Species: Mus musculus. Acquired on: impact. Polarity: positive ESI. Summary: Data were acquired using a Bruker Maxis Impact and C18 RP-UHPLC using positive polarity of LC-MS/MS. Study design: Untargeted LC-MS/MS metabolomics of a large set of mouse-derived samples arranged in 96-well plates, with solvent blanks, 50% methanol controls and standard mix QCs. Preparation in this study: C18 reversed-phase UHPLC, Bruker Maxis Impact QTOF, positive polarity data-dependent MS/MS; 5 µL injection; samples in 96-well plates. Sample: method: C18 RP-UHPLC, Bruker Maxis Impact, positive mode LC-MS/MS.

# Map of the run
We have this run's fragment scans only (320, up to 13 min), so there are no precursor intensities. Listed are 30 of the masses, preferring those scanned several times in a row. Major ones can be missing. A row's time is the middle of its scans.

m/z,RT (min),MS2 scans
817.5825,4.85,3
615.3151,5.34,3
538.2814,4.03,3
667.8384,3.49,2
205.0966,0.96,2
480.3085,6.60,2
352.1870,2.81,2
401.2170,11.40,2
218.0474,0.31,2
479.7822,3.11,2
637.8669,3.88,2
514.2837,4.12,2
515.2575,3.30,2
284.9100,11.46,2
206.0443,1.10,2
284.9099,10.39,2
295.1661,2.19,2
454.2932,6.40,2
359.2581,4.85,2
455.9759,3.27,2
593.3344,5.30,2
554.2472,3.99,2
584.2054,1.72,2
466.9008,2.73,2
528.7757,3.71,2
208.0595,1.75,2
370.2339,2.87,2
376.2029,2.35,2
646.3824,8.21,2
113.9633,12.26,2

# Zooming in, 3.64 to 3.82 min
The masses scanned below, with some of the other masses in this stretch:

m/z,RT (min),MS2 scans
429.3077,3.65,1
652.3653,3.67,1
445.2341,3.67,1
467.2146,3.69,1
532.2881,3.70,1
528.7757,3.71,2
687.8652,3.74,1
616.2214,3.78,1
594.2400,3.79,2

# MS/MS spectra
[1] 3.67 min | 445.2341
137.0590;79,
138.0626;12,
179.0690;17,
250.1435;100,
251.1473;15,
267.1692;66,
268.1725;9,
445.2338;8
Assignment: [M+H]+ of C24H32N2O6; best candidate, uncertain: JBIR-94, COc1cc(CCC(=O)NCCCCNC(=O)CCc2ccc(O)c(OC)c2)ccc1O. Likely class: Phenols.
Peak assignments: 137.0590 C8H9O2+; 179.0690 C10H11O3+; 250.1435 C14H20NO3+; 267.1692 C14H23N2O3+; 445.2338 precursor
Chance of each structure for C24H32N2O6 [M+H]+: JBIR-94, COc1cc(CCC(=O)NCCCCNC(=O)CCc2ccc(O)c(OC)c2)ccc1O, p=0.67; not listed, p=0.33

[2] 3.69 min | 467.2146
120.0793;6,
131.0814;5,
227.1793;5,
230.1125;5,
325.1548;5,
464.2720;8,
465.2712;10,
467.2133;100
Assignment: Appears at about the same time as scan 1, and the two masses fit one molecule, C24H32N2O6, as [M+H]+ there and [M+Na]+ here. The ion is then C24H32N2NaO6+.

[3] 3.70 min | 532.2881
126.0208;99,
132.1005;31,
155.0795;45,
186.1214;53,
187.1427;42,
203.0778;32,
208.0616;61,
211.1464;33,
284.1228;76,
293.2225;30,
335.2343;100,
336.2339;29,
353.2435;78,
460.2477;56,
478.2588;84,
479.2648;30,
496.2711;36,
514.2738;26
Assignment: Not annotated.

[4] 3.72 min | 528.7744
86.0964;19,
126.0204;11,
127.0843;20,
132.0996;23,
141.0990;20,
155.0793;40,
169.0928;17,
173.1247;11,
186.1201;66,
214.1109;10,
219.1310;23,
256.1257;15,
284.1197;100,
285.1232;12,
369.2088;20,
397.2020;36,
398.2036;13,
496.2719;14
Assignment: Fragments with one fitting formula: 86.0964 C5H12N+.

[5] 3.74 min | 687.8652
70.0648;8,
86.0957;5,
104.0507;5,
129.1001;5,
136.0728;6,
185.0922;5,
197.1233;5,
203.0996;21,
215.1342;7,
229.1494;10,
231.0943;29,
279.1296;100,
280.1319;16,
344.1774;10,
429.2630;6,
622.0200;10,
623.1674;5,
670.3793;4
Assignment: Fragments with one fitting formula: 86.0957 C5H12N+, 70.0648 C4H8N+.

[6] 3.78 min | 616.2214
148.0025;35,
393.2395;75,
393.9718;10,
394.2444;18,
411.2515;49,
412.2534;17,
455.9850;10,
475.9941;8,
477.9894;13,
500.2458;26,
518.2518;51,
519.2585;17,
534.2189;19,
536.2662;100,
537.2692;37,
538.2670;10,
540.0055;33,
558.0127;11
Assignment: Likely formula C26H43NO10S2 ([M+Na]+, ion C26H43NNaO10S2+).
Peak assignments: 411.2515 C21H40NaO4S+; 518.2518 C26H41NNaO6S+; 534.2189 C24H40NO8S2+

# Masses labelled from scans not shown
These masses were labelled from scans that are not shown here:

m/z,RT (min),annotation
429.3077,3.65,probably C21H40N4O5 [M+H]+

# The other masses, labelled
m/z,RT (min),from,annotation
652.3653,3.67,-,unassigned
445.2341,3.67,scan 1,"tentatively JBIR-94, C24H32N2O6 [M+H]+"
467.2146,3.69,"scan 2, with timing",probably [M+Na]+ of the molecule that gives 445.2341 (tentatively JBIR-94)
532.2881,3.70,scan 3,unassigned
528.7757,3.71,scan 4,unassigned
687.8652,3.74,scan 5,unassigned
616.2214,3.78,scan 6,probably C26H43NO10S2 [M+Na]+
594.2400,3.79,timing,probably [M+H]+ of the molecule that gives 616.2214 (C26H43NO10S2)

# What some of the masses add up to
- At 3.67 min, 2 masses probably come from one molecule, tentatively JBIR-94 (C24H32N2O6): 445.2341 [M+H]+ and 467.2146 [M+Na]+.
- At 3.78 min, 2 masses probably come from one molecule, C26H43NO10S2: 616.2214 [M+Na]+ and 594.2400 [M+H]+.